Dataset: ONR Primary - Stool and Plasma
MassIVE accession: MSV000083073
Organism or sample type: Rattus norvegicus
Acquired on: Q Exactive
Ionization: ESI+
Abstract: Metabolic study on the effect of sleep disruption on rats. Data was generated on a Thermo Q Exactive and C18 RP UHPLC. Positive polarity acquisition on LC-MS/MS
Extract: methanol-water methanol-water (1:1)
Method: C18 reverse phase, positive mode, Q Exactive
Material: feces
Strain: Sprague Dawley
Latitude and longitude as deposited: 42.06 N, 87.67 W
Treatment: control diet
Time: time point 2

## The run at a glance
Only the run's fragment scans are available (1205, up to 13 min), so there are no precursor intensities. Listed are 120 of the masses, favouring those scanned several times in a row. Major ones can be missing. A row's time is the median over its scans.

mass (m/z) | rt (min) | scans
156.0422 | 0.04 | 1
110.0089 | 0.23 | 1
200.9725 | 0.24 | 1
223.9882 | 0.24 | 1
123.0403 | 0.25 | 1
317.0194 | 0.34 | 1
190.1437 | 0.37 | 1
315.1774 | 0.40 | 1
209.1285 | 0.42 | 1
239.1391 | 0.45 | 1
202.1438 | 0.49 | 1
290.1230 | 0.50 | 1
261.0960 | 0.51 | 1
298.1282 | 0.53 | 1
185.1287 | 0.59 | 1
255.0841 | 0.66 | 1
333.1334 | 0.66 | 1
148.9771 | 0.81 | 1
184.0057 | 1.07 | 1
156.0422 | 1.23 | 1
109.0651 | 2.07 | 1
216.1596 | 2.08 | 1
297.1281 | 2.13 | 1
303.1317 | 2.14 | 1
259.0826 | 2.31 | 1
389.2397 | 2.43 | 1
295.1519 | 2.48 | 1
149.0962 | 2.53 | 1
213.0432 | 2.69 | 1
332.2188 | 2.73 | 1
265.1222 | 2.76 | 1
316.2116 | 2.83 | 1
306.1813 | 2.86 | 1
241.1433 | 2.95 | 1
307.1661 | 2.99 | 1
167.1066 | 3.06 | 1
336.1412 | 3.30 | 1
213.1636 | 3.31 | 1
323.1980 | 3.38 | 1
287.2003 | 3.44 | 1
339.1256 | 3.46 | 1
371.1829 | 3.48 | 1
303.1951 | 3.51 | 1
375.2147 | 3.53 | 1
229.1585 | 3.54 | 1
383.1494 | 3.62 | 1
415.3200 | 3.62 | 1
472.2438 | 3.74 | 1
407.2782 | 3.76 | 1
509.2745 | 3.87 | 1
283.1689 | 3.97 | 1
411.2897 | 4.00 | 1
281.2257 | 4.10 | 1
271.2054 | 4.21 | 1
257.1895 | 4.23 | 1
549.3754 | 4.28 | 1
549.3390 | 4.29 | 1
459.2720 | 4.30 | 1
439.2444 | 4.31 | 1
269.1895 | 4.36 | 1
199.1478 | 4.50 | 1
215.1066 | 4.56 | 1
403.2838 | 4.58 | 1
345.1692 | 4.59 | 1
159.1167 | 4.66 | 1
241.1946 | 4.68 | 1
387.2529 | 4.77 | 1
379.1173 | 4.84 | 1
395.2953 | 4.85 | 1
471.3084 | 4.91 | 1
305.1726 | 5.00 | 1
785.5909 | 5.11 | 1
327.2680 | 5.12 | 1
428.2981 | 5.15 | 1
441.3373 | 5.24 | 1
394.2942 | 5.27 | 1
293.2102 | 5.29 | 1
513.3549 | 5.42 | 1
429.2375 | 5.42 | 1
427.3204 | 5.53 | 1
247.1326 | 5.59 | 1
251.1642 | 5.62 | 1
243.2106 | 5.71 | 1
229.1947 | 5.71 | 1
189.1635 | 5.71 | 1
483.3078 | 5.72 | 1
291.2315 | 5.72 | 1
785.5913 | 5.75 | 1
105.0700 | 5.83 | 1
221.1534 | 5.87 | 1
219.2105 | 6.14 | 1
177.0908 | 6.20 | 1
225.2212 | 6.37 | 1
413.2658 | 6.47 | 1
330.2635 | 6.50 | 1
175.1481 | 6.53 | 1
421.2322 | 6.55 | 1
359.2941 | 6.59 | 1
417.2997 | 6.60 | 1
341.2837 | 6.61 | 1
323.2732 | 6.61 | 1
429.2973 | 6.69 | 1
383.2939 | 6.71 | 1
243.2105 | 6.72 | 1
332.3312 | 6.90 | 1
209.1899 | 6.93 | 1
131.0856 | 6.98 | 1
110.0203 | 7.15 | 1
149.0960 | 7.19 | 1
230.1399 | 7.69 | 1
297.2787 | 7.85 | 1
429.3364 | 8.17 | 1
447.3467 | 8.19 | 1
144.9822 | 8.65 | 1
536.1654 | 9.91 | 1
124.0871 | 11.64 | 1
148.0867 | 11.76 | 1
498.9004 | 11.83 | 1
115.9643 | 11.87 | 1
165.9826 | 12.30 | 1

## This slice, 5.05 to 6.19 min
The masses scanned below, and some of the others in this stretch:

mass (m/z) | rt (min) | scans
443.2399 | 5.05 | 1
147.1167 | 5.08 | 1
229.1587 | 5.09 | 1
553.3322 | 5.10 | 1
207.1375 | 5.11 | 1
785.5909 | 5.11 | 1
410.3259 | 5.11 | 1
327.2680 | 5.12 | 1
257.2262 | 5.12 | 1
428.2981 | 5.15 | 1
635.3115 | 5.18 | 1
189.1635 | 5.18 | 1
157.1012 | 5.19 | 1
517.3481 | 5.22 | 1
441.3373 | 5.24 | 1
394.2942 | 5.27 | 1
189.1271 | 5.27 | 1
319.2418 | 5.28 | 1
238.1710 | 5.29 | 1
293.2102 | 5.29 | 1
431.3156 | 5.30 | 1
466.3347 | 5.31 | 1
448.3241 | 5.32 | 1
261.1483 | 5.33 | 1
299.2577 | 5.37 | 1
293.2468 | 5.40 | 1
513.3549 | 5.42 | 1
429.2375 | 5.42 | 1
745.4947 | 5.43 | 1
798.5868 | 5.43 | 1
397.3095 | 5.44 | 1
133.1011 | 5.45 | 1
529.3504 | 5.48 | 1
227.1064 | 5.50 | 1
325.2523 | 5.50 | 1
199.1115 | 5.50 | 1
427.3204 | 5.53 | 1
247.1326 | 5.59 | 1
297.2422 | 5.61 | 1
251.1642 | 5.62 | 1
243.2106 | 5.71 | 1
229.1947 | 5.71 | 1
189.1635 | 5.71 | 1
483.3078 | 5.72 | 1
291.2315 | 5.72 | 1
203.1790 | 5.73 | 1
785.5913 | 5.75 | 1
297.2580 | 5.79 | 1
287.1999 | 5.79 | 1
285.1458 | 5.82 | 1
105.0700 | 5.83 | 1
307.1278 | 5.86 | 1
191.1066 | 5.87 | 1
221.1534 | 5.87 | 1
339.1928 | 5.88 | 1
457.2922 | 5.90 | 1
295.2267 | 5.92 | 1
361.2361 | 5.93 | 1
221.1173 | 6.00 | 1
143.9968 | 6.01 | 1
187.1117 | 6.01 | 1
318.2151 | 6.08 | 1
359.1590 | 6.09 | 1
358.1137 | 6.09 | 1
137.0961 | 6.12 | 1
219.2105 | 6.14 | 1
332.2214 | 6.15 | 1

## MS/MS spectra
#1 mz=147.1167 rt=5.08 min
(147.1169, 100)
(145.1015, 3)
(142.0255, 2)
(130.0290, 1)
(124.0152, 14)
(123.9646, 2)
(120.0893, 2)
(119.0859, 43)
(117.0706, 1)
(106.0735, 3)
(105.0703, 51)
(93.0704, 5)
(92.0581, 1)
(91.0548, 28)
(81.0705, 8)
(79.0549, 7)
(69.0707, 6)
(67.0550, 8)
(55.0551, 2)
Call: The ion is C11H15+. Estimated probability 1.00.
Fragment ions:
67.0550 C5H7+ (C6H8 lost)
69.0707 C5H9+ (C6H6 lost)
79.0549 C6H7+ (C5H8 lost)
81.0705 C6H9+ (C5H6 lost)
91.0548 C7H7+ (C4H8 lost)
93.0704 C7H9+ (C4H6 lost)
105.0703 C8H9+ (C3H6 lost)
119.0859 C9H11+ (C2H4 lost)
147.1169 C11H15+ (precursor)

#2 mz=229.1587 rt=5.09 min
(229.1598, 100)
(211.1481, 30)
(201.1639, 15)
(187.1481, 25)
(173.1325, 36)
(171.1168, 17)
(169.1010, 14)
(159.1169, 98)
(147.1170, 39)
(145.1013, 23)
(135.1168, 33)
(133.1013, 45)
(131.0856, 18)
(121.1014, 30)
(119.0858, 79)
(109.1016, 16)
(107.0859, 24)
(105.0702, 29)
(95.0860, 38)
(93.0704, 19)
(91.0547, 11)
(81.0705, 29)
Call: The ion is C16H21O+. Estimated probability 0.99.
Fragment ions:
81.0705 C6H9+ (C10H12O lost)
91.0547 C7H7+ (C9H14O lost)
93.0704 C7H9+ (C9H12O lost)
95.0860 C7H11+ (C9H10O lost)
105.0702 C8H9+ (C8H12O lost)
107.0859 C8H11+ (C8H10O lost)
109.1016 C8H13+ (C8H8O lost)
119.0858 C9H11+ (C7H10O lost)
121.1014 C9H13+ (C7H8O lost)
131.0856 C10H11+ (C6H10O lost)
133.1013 C10H13+ (C6H8O lost)
135.1168 C10H15+ (C6H6O lost)
145.1013 C11H13+ (C5H8O lost)
147.1170 C11H15+ (C5H6O lost)
159.1169 C12H15+ (C4H6O lost)
169.1010 C13H13+ (C3H8O lost)
171.1168 C13H15+ (C3H6O lost)
173.1325 C13H17+ (C3H4O lost)
187.1481 C14H19+ (C2H2O lost)
201.1639 C15H21+ (CO lost)
211.1481 C16H19+ (H2O lost)
229.1598 C16H21O+ (precursor)

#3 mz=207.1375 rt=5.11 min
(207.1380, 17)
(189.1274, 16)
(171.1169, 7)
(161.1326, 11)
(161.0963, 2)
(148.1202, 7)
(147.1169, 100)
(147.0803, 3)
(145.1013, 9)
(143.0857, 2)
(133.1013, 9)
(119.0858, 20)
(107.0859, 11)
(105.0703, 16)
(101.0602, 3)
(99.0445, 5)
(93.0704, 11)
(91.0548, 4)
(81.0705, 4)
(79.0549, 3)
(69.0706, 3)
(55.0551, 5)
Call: The ion is C13H19O2+. Estimated probability 1.00.
Fragment ions:
55.0551 C4H7+ (C9H12O2 lost)
81.0705 C6H9+ (C7H10O2 lost)
91.0548 C7H7+ (C6H12O2 lost)
93.0704 C7H9+ (C6H10O2 lost)
99.0445 C5H7O2+ (C8H12 lost)
105.0703 C8H9+ (C5H10O2 lost)
107.0859 C8H11+ (C5H8O2 lost)
119.0858 C9H11+ (C4H8O2 lost)
133.1013 C10H13+ (C3H6O2 lost)
145.1013 C11H13+ (C2H6O2 lost)
147.1169 C11H15+ (C2H4O2 lost)
161.1326 C12H17+ (CH2O2 lost)
171.1169 C13H15+ (2 H2O lost)
189.1274 C13H17O+ (H2O lost)
207.1380 C13H19O2+ (precursor)

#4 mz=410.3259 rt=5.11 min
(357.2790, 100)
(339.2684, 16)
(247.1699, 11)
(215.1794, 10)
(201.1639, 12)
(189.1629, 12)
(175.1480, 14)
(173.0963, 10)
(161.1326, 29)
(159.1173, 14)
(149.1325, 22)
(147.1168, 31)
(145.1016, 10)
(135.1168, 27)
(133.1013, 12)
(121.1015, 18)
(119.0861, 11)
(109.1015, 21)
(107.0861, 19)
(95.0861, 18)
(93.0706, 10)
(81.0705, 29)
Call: [M+NH4]+ of C24H40O4. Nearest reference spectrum ChenoDeoxyCholic acid, CC(CCC(=O)O)C1CCC2C3C(O)CC4CC(O)CCC4(C)C3CCC12C; the fit is partial, so an isomer is as likely. Could also be Deoxycholic acid (CC(CCC(=O)O)C1CCC2C3CCC4CC(O)CCC4(C)C3CC(O)C12C).
Fragment ions:
81.0705 C6H9+
93.0706 C7H9+
95.0861 C7H11+
107.0861 C8H11+
109.1015 C8H13+
119.0861 C9H11+
121.1015 C9H13+
133.1013 C10H13+
135.1168 C10H15+
145.1016 C11H13+
147.1168 C11H15+
149.1325 C11H17+
159.1173 C12H15+
161.1326 C12H17+
175.1480 C13H19+
201.1639 C15H21+
215.1794 C16H23+
339.2684 C24H35O+
357.2790 C24H37O2+ (2 H2O + NH3 lost)

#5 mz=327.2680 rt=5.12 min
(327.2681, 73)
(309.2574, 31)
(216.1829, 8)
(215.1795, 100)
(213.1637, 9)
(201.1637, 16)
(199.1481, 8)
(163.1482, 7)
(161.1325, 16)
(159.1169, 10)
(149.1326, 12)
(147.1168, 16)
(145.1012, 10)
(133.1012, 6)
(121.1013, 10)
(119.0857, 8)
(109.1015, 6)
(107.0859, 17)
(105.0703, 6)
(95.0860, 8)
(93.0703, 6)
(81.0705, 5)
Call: The ion is C23H35O+. Estimated probability 0.96. Likely class: Steroids and steroid derivatives.
Fragment ions:
81.0705 C6H9+
93.0703 C7H9+
95.0860 C7H11+
105.0703 C8H9+
107.0859 C8H11+
109.1015 C8H13+
119.0857 C9H11+
121.1013 C9H13+
133.1012 C10H13+ (C13H22O lost)
145.1012 C11H13+ (C12H22O lost)
147.1168 C11H15+ (C12H20O lost)
149.1326 C11H17+ (C12H18O lost)
159.1169 C12H15+ (C11H20O lost)
161.1325 C12H17+ (C11H18O lost)
163.1482 C12H19+ (C11H16O lost)
199.1481 C15H19+ (C8H16O lost)
201.1637 C15H21+ (C8H14O lost)
213.1637 C16H21+ (C7H14O lost)
215.1795 C16H23+ (C7H12O lost)
309.2574 C23H33+ (H2O lost)
327.2681 C23H35O+ (precursor)

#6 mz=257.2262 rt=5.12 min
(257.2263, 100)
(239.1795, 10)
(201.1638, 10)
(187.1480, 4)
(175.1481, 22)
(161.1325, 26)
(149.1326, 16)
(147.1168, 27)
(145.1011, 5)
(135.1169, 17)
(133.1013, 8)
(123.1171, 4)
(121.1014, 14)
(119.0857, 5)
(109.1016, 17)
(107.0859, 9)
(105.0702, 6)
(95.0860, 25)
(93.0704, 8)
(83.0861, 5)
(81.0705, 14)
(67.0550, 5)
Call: The ion is C19H29+. Estimated probability 1.00.
Candidates, with the chance of each:
Androstane-3,17-diol, CC12CCC3C(CCC4CC(O)CCC43C)C1CCC2O as [M+H-2H2O]+: 17%
CC12CCCC1C1CC=C3CC(O)CCC3(C)C1CC2 as [M+H-H2O]+: 9%
CC12CCCC=C1CCC1C2CCC2(C)C(O)CCC12 as [M+H-H2O]+: 9%
other: 65%
Fragment ions:
67.0550 C5H7+ (C14H22 lost)
81.0705 C6H9+ (C13H20 lost)
83.0861 C6H11+ (C13H18 lost)
93.0704 C7H9+ (C12H20 lost)
95.0860 C7H11+ (C12H18 lost)
105.0702 C8H9+ (C11H20 lost)
107.0859 C8H11+ (C11H18 lost)
109.1016 C8H13+ (C11H16 lost)
119.0857 C9H11+ (C10H18 lost)
121.1014 C9H13+ (C10H16 lost)
123.1171 C9H15+ (C10H14 lost)
133.1013 C10H13+ (C9H16 lost)
135.1169 C10H15+ (C9H14 lost)
145.1011 C11H13+ (C8H16 lost)
147.1168 C11H15+ (C8H14 lost)
149.1326 C11H17+ (C8H12 lost)
161.1325 C12H17+ (C7H12 lost)
175.1481 C13H19+ (C6H10 lost)
187.1480 C14H19+ (C5H10 lost)
201.1638 C15H21+ (C4H8 lost)
257.2263 C19H29+ (precursor)

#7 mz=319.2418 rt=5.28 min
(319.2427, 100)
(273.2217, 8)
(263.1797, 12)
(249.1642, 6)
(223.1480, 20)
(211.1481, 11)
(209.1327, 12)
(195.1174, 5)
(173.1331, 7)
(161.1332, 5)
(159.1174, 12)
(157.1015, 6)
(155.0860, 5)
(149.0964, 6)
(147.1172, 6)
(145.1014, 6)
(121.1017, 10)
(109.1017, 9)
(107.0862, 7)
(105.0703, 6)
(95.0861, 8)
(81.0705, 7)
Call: Tentative composition C24H31+. Estimated probability 0.77.
Fragment ions:
81.0705 C6H9+
95.0861 C7H11+
105.0703 C8H9+
107.0862 C8H11+
109.1017 C8H13+
121.1017 C9H13+ (C15H18 lost)
145.1014 C11H13+ (C13H18 lost)
147.1172 C11H15+ (C13H16 lost)
155.0860 C12H11+ (C12H20 lost)
157.1015 C12H13+ (C12H18 lost)
159.1174 C12H15+ (C12H16 lost)
161.1332 C12H17+ (C12H14 lost)
173.1331 C13H17+ (C11H14 lost)
195.1174 C15H15+ (C9H16 lost)
209.1327 C16H17+ (C8H14 lost)
211.1481 C16H19+ (C8H12 lost)
223.1480 C17H19+ (C7H12 lost)
249.1642 C19H21+ (C5H10 lost)
263.1797 C20H23+ (C4H8 lost)
319.2427 C24H31+ (precursor)

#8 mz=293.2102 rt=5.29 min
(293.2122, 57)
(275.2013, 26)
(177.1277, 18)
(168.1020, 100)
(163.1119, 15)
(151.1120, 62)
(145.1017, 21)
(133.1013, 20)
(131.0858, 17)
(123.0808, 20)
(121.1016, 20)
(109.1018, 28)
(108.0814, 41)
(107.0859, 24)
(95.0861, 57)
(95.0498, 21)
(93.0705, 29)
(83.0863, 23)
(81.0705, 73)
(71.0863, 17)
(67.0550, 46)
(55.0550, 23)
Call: The ion is C18H29O3+. Estimated probability 1.00. Likely class: Fatty Acyls.
Fragment ions:
55.0550 C4H7+
67.0550 C5H7+
71.0863 C5H11+
81.0705 C6H9+
83.0863 C6H11+
93.0705 C7H9+
95.0498 C6H7O+ (C12H22O2 lost)
95.0861 C7H11+ (C11H18O3 lost)
107.0859 C8H11+ (C10H18O3 lost)
109.1018 C8H13+ (C10H16O3 lost)
121.1016 C9H13+ (C9H16O3 lost)
123.0808 C8H11O+ (C10H18O2 lost)
131.0858 C10H11+ (C8H18O3 lost)
133.1013 C10H13+ (C8H16O3 lost)
145.1017 C11H13+ (C7H16O3 lost)
151.1120 C10H15O+ (C8H14O2 lost)
163.1119 C11H15O+ (C7H14O2 lost)
177.1277 C12H17O+ (C6H12O2 lost)
275.2013 C18H27O2+ (H2O lost)
293.2122 C18H29O3+ (precursor)

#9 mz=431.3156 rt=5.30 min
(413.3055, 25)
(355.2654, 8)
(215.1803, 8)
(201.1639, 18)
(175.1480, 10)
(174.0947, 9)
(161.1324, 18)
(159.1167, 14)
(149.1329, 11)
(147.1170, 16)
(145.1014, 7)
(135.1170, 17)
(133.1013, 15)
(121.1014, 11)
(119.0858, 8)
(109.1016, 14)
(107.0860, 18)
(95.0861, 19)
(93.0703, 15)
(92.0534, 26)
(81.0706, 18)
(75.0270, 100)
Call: Tentative composition C27H43O4+. Estimated probability 0.78.
Candidates for C27H46O6 [M+H-2H2O]+, with the chance of each:
CC(CCC(=O)OCC(O)CO)C1CCC2C3C(O)CC4CC(O)CCC4(C)C3CCC12C (in silico): 6%
CC(CCC(=O)OCC(O)CO)C1CCC2C3CC(O)C4CC(O)CCC4(C)C3CCC12C (in silico): 4%
other: 90%
Fragment ions:
81.0706 C6H9+
93.0703 C7H9+
95.0861 C7H11+
107.0860 C8H11+
109.1016 C8H13+
119.0858 C9H11+
121.1014 C9H13+
133.1013 C10H13+
135.1170 C10H15+
145.1014 C11H13+
147.1170 C11H15+
149.1329 C11H17+
159.1167 C12H15+
161.1324 C12H17+
175.1480 C13H19+
201.1639 C15H21+
215.1803 C16H23+
413.3055 C27H41O3+ (H2O lost)

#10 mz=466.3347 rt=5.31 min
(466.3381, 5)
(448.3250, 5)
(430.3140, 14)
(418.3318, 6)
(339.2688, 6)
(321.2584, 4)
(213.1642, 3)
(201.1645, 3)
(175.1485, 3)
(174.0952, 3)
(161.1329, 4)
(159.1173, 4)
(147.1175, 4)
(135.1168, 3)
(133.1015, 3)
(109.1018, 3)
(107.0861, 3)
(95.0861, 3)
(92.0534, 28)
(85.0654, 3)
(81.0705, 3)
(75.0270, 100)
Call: Likely formula C27H47NO3S ([M+H]+, ion C27H48NO3S+). Estimated probability 0.83.
Candidates for C27H47NO3S [M+H]+, with the chance of each:
CSCCNC(=O)CCC(C)C1CCC2C3CCC4CC(O)CCC4(C)C3CC(O)C12C: 16%
CSCCNC(=O)CCC(C)C1CCC2C3C(O)CC4CC(O)CCC4(C)C3CCC12C: 11%
CSCCNC(=O)CCC(C)C1CCC2C3CC(O)C4CC(O)CCC4(C)C3CCC12C (in silico): 3%
other: 70%
Fragment ions:
75.0270 C3H7S+
92.0534 C3H10NS+
321.2584 C24H33+
339.2688 C24H35O+
418.3318 C26H44NO3+ (CH4S lost)
430.3140 C27H44NOS+ (2 H2O lost)
448.3250 C27H46NO2S+ (H2O lost)
466.3381 C27H48NO3S+ (precursor)

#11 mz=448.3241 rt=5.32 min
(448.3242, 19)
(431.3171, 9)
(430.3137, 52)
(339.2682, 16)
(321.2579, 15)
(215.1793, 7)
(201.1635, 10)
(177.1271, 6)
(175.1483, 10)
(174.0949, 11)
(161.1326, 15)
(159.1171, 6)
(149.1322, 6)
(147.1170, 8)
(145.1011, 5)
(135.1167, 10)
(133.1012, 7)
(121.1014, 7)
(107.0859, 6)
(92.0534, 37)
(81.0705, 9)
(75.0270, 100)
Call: Appears at about the same time as scan 10, and the two masses fit one molecule, C27H47NO3S, as [M+H]+ there and [M+H-H2O]+ here. That would make the ion C27H46NO2S+.
Fragment ions:
75.0270 C3H7S+
81.0705 C6H9+
92.0534 C3H10NS+
107.0859 C8H11+
121.1014 C9H13+
133.1012 C10H13+
135.1167 C10H15+
145.1011 C11H13+
147.1170 C11H15+
149.1322 C11H17+
159.1171 C12H15+
161.1326 C12H17+
174.0949 C8H16NOS+
175.1483 C13H19+
177.1271 C12H17O+
201.1635 C15H21+
215.1793 C16H23+
321.2579 C24H33+
339.2682 C24H35O+
430.3137 C27H44NOS+ (H2O lost)
448.3242 C27H46NO2S+ (precursor)

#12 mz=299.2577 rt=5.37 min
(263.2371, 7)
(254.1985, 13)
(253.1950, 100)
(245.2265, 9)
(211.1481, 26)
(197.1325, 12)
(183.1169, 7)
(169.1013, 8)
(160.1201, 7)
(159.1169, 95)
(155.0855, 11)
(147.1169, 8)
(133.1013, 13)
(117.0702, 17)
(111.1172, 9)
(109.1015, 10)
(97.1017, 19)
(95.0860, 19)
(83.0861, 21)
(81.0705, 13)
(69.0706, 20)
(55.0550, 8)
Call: Tentative composition C18H35O3+. Estimated probability 0.89.
Candidates for C18H34O3 [M+H]+, with the chance of each:
FA 18:1+1O, CCCCCCCCC1OC1CCCCCCCC(=O)O: 7%
other: 93%
Fragment ions:
55.0550 C4H7+
69.0706 C5H9+
81.0705 C6H9+
83.0861 C6H11+
95.0860 C7H11+
97.1017 C7H13+
109.1015 C8H13+ (C10H22O3 lost)
111.1172 C8H15+ (C10H20O3 lost)
117.0702 C9H9+
133.1013 C10H13+
147.1169 C11H15+
159.1169 C12H15+
245.2265 C18H29+ (3 H2O lost)
263.2371 C18H31O+ (2 H2O lost)

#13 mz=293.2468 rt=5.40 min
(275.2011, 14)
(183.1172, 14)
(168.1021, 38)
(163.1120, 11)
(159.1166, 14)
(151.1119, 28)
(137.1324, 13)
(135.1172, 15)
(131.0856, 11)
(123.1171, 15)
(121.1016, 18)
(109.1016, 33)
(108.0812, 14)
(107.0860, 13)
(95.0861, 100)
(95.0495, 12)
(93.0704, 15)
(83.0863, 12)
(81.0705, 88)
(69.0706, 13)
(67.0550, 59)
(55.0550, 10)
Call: Tentatively the lipid FA 18:3 methyl ester (C19H32O2, [M+H]+). Estimated probability 0.57.
Fragment ions:
55.0550 C4H7+
67.0550 C5H7+
69.0706 C5H9+
81.0705 C6H9+
83.0863 C6H11+
93.0704 C7H9+
95.0495 C6H7O+ (C13H26O lost)
95.0861 C7H11+ (C12H22O2 lost)
107.0860 C8H11+ (C11H22O2 lost)
109.1016 C8H13+ (C11H20O2 lost)
121.1016 C9H13+ (C10H20O2 lost)
123.1171 C9H15+ (C10H18O2 lost)
131.0856 C10H11+
135.1172 C10H15+ (C9H18O2 lost)
137.1324 C10H17+ (C9H16O2 lost)
151.1119 C10H15O+ (C9H18O lost)
159.1166 C12H15+
163.1120 C11H15O+ (C8H18O lost)

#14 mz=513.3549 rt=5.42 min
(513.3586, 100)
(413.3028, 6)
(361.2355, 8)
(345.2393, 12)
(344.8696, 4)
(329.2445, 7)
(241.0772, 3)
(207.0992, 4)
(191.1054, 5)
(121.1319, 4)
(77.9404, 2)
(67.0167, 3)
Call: Likely formula C30H50O5 ([M+Na]+, ion C30H50NaO5+).

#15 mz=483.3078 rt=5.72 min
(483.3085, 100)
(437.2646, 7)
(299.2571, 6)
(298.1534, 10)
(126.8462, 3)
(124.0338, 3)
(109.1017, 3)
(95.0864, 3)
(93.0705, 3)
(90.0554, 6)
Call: Small ions: 109.1017 C8H13+, 93.0705 C7H9+, 90.0554 C3H8NO2+.

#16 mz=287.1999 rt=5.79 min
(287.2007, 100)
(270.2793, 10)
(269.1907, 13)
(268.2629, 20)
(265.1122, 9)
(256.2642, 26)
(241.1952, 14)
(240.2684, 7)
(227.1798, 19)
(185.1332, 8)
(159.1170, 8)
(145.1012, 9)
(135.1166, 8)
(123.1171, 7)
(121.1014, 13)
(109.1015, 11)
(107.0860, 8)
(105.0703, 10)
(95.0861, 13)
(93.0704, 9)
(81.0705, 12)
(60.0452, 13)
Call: Tentative composition C19H27O2+. Estimated probability 0.50.
Fragment ions:
81.0705 C6H9+
93.0704 C7H9+ (C12H18O2 lost)
95.0861 C7H11+ (C12H16O2 lost)
105.0703 C8H9+ (C11H18O2 lost)
107.0860 C8H11+ (C11H16O2 lost)
109.1015 C8H13+ (C11H14O2 lost)
121.1014 C9H13+ (C10H14O2 lost)
123.1171 C9H15+ (C10H12O2 lost)
135.1166 C10H15+ (C9H12O2 lost)
145.1012 C11H13+ (C8H14O2 lost)
159.1170 C12H15+ (C7H12O2 lost)
185.1332 C14H17+ (C5H10O2 lost)
227.1798 C17H23+ (C2H4O2 lost)
241.1952 C18H25+ (CH2O2 lost)
269.1907 C19H25O+ (H2O lost)
287.2007 C19H27O2+ (precursor)

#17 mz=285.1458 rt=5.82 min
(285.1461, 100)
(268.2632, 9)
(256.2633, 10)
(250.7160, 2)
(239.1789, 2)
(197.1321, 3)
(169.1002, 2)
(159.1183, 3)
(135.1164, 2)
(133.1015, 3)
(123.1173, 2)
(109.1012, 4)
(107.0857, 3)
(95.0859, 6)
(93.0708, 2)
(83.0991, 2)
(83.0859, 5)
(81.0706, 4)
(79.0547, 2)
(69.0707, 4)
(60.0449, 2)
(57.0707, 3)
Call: Tentative composition C16H22NaO3+. A better scan would help confirm this. Estimated probability 0.84.
Candidates for C16H22O3 [M+Na]+, with the chance of each:
fencibutirol, CCC(C(=O)O)C1(O)CCC(c2ccccc2)CC1: 17%
other: 83%
Fragment ions:
57.0707 C4H9+
69.0707 C5H9+
79.0547 C6H7+
81.0706 C6H9+
83.0859 C6H11+
93.0708 C7H9+ (C9H13NaO3 lost)
95.0859 C7H11+ (C9H11NaO3 lost)
107.0857 C8H11+ (C8H11NaO3 lost)
109.1012 C8H13+ (C8H9NaO3 lost)
123.1173 C9H15+ (C7H7NaO3 lost)
133.1015 C10H13+ (C6H9NaO3 lost)
135.1164 C10H15+ (C6H7NaO3 lost)
197.1321 C15H17+
285.1461 C16H22NaO3+ (precursor)

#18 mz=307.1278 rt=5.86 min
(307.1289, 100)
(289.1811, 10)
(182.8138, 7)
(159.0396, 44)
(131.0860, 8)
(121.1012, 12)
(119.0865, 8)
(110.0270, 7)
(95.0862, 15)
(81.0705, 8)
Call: Small ions: 131.0860 C10H11+, 121.1012 C9H13+, 95.0862 C7H11+, 81.0705 C6H9+.

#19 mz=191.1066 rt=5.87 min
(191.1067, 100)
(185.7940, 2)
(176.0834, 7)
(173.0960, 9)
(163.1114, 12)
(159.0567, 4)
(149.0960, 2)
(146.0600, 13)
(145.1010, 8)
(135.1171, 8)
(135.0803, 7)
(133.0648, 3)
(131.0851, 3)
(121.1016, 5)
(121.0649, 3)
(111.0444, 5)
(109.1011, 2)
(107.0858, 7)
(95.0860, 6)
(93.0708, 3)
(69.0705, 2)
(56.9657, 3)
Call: The ion is C12H15O2+. Estimated probability 1.00.
Fragment ions:
69.0705 C5H9+ (C7H6O2 lost)
93.0708 C7H9+ (C5H6O2 lost)
95.0860 C7H11+ (C5H4O2 lost)
107.0858 C8H11+ (C4H4O2 lost)
109.1011 C8H13+ (C4H2O2 lost)
111.0444 C6H7O2+ (C6H8 lost)
121.0649 C8H9O+ (C4H6O lost)
121.1016 C9H13+ (C3H2O2 lost)
131.0851 C10H11+ (C2H4O2 lost)
133.0648 C9H9O+ (C3H6O lost)
135.0803 C9H11O+ (C3H4O lost)
135.1171 C10H15+ (C2O2 lost)
145.1010 C11H13+ (CH2O2 lost)
149.0960 C10H13O+ (C2H2O lost)
163.1114 C11H15O+ (CO lost)
173.0960 C12H13O+ (H2O lost)
176.0834 C11H12O2+•
191.1067 C12H15O2+ (precursor)

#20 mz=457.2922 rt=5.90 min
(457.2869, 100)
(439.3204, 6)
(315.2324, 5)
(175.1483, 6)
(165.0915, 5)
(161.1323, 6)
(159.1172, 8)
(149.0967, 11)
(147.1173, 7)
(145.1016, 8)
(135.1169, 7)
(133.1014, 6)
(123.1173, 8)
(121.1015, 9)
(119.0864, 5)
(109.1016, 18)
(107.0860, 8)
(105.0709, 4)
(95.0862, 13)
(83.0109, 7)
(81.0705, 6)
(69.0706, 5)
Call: Formula candidates: C26H42NaO5+ 0.11. Small ions: 165.0915 C10H13O2+, 159.1172 C12H15+, 149.0967 C10H13O+, 147.1173 C11H15+, 145.1016 C11H13+, 135.1169 C10H15+, 133.1014 C10H13+, 123.1173 C9H15+, 121.1015 C9H13+, 109.1016 C8H13+, 107.0860 C8H11+, 95.0862 C7H11+, 81.0705 C6H9+.

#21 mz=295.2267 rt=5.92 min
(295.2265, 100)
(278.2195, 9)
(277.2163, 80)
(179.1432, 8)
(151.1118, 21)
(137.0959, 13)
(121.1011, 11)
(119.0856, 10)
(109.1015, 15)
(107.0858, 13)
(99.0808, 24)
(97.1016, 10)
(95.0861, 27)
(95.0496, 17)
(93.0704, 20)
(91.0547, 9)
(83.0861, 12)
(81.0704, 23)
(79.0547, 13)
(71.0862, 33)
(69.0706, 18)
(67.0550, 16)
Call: Likely formula C18H30O3 ([M+H]+, ion C18H31O3+). Estimated probability 0.96. Likely class: Fatty Acyls.
Fragment ions:
67.0550 C5H7+
69.0706 C5H9+
71.0862 C5H11+
79.0547 C6H7+
81.0704 C6H9+
83.0861 C6H11+
91.0547 C7H7+
93.0704 C7H9+
95.0496 C6H7O+
95.0861 C7H11+
97.1016 C7H13+ (C11H18O3 lost)
99.0808 C6H11O+ (C12H20O2 lost)
107.0858 C8H11+ (C10H20O3 lost)
109.1015 C8H13+ (C10H18O3 lost)
119.0856 C9H11+ (C9H20O3 lost)
121.1011 C9H13+ (C9H18O3 lost)
137.0959 C9H13O+ (C9H18O2 lost)
151.1118 C10H15O+ (C8H16O2 lost)
179.1432 C12H19O+ (C6H12O2 lost)
277.2163 C18H29O2+ (H2O lost)
295.2265 C18H31O3+ (precursor)

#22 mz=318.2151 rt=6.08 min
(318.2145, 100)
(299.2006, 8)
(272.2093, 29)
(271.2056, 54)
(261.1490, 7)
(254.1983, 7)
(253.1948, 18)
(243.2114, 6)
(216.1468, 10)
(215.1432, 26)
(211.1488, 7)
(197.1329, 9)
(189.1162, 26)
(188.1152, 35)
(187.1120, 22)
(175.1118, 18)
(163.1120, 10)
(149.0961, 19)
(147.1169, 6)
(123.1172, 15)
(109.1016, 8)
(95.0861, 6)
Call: Small ions: 163.1120 C11H15O+, 149.0961 C10H13O+, 147.1169 C11H15+, 123.1172 C9H15+, 109.1016 C8H13+, 95.0861 C7H11+.

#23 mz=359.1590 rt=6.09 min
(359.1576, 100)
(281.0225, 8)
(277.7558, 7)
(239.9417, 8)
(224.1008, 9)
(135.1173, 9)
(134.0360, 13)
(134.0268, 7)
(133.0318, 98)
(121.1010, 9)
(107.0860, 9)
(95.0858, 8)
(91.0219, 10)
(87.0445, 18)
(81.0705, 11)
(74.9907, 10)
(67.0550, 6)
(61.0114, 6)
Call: Small ions: 135.1173 C10H15+, 107.0860 C8H11+, 95.0858 C7H11+, 87.0445 C4H7O2+, 81.0705 C6H9+.

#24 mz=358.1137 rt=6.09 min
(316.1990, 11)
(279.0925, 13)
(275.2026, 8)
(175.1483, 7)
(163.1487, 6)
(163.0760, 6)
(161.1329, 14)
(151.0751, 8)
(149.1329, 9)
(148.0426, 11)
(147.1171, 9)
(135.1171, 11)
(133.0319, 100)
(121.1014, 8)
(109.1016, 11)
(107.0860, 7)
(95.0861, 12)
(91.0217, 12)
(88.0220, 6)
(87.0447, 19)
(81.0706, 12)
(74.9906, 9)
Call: Tentative composition C16H24NO4S2+. Estimated probability 0.54.
Fragment ions:
74.9906 C2H3OS+
81.0706 C6H9+
87.0447 C4H7O2+
88.0220 C3H6NS+
91.0217 C3H7OS+
95.0861 C7H11+
107.0860 C8H11+
109.1016 C8H13+
121.1014 C9H13+
133.0319 C5H9O2S+
135.1171 C10H15+
147.1171 C11H15+
148.0426 C5H10NO2S+
149.1329 C11H17+
151.0751 C9H11O2+
161.1329 C12H17+ (C4H7NO4S2 lost)
163.0760 C10H11O2+ (C6H13NO2S2 lost)
163.1487 C12H19+ (C4H5NO4S2 lost)
175.1483 C13H19+ (C3H5NO4S2 lost)
279.0925 C14H17NO3S+•

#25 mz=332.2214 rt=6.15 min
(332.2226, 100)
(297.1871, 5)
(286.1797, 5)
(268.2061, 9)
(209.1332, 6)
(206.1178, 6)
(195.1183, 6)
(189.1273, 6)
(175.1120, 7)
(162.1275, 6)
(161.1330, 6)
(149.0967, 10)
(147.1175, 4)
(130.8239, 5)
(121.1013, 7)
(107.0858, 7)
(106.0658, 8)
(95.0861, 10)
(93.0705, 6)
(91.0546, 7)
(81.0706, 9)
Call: Tentative composition C20H30NO3+. Estimated probability 0.75.
Fragment ions:
81.0706 C6H9+
91.0546 C7H7+
93.0705 C7H9+
95.0861 C7H11+
106.0658 C7H8N+
107.0858 C8H11+
121.1013 C9H13+
147.1175 C11H15+ (C9H15NO3 lost)
149.0967 C10H13O+ (C10H17NO2 lost)
161.1330 C12H17+ (C8H13NO3 lost)
162.1275 C11H16N+ (C9H14O3 lost)
175.1120 C12H15O+ (C8H15NO2 lost)
189.1273 C13H17O+ (C7H13NO2 lost)
206.1178 C12H16NO2+ (C8H14O lost)
268.2061 C19H26N+ (CH2O2 + H2O lost)
332.2226 C20H30NO3+ (precursor)

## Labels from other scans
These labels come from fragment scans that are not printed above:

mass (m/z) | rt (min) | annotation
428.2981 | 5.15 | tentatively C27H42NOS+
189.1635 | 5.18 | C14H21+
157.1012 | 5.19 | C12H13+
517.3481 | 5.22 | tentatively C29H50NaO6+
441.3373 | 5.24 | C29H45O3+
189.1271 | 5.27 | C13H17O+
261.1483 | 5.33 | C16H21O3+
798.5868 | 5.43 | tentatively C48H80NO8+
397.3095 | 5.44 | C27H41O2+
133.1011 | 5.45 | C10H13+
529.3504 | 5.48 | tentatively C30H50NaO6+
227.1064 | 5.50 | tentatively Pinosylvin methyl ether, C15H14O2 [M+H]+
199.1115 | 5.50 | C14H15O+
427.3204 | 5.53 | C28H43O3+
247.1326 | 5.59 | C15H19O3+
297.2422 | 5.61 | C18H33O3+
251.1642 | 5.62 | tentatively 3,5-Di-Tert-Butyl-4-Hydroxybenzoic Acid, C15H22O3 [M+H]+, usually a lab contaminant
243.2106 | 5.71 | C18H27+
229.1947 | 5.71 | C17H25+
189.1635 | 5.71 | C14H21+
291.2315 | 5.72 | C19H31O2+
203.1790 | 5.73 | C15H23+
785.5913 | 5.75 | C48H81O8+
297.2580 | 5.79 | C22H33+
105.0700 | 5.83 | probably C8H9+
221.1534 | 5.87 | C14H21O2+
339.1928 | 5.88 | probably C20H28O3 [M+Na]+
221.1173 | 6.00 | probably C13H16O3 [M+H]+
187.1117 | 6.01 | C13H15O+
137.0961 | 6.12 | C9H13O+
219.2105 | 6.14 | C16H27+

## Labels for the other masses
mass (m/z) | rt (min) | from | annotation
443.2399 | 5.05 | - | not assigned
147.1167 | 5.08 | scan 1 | C11H15+
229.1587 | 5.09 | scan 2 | C16H21O+
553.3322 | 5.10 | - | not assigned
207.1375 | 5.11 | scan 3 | C13H19O2+
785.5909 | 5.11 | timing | probably [2M+H]+ of the molecule that gives 410.3259 (tentatively ChenoDeoxyCholic acid or an isomer)
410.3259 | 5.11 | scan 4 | tentatively ChenoDeoxyCholic acid or an isomer, C24H40O4 [M+NH4]+
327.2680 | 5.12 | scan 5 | C23H35O+
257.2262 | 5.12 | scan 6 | C19H29+
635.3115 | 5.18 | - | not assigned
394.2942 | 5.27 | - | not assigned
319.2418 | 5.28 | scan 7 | tentatively C24H31+
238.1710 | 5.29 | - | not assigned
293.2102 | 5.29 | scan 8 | C18H29O3+
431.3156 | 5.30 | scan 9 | tentatively C27H43O4+
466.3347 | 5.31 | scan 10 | probably C27H47NO3S [M+H]+
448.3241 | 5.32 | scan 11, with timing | probably [M+H-H2O]+ of the molecule that gives 466.3347 (C27H47NO3S)
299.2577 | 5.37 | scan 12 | tentatively C18H35O3+
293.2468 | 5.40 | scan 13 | tentatively FA 18:3 methyl ester, C19H32O2 [M+H]+
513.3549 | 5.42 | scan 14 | probably C30H50O5 [M+Na]+
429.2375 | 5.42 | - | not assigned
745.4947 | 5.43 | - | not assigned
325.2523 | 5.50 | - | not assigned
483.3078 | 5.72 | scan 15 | not assigned
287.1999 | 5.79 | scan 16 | tentatively C19H27O2+
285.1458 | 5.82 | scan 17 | tentatively C16H22NaO3+
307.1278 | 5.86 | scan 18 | not assigned
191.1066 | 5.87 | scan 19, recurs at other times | C12H15O2+ (perhaps background, or a peak's tail)
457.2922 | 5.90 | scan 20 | not assigned
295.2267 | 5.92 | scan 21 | probably C18H30O3 [M+H]+
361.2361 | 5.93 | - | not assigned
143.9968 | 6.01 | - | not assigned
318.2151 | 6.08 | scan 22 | not assigned
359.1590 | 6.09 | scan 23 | not assigned
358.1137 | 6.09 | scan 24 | tentatively C16H24NO4S2+
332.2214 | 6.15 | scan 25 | tentatively C20H30NO3+

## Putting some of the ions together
- At 5.11 min, 2 masses probably come from one molecule, tentatively ChenoDeoxyCholic acid or an isomer (C24H40O4): 410.3259 [M+NH4]+ and 785.5909 [2M+H]+.
- At 5.31 min, 2 masses probably come from one molecule, C27H47NO3S: 466.3347 [M+H]+ and 448.3241 [M+H-H2O]+.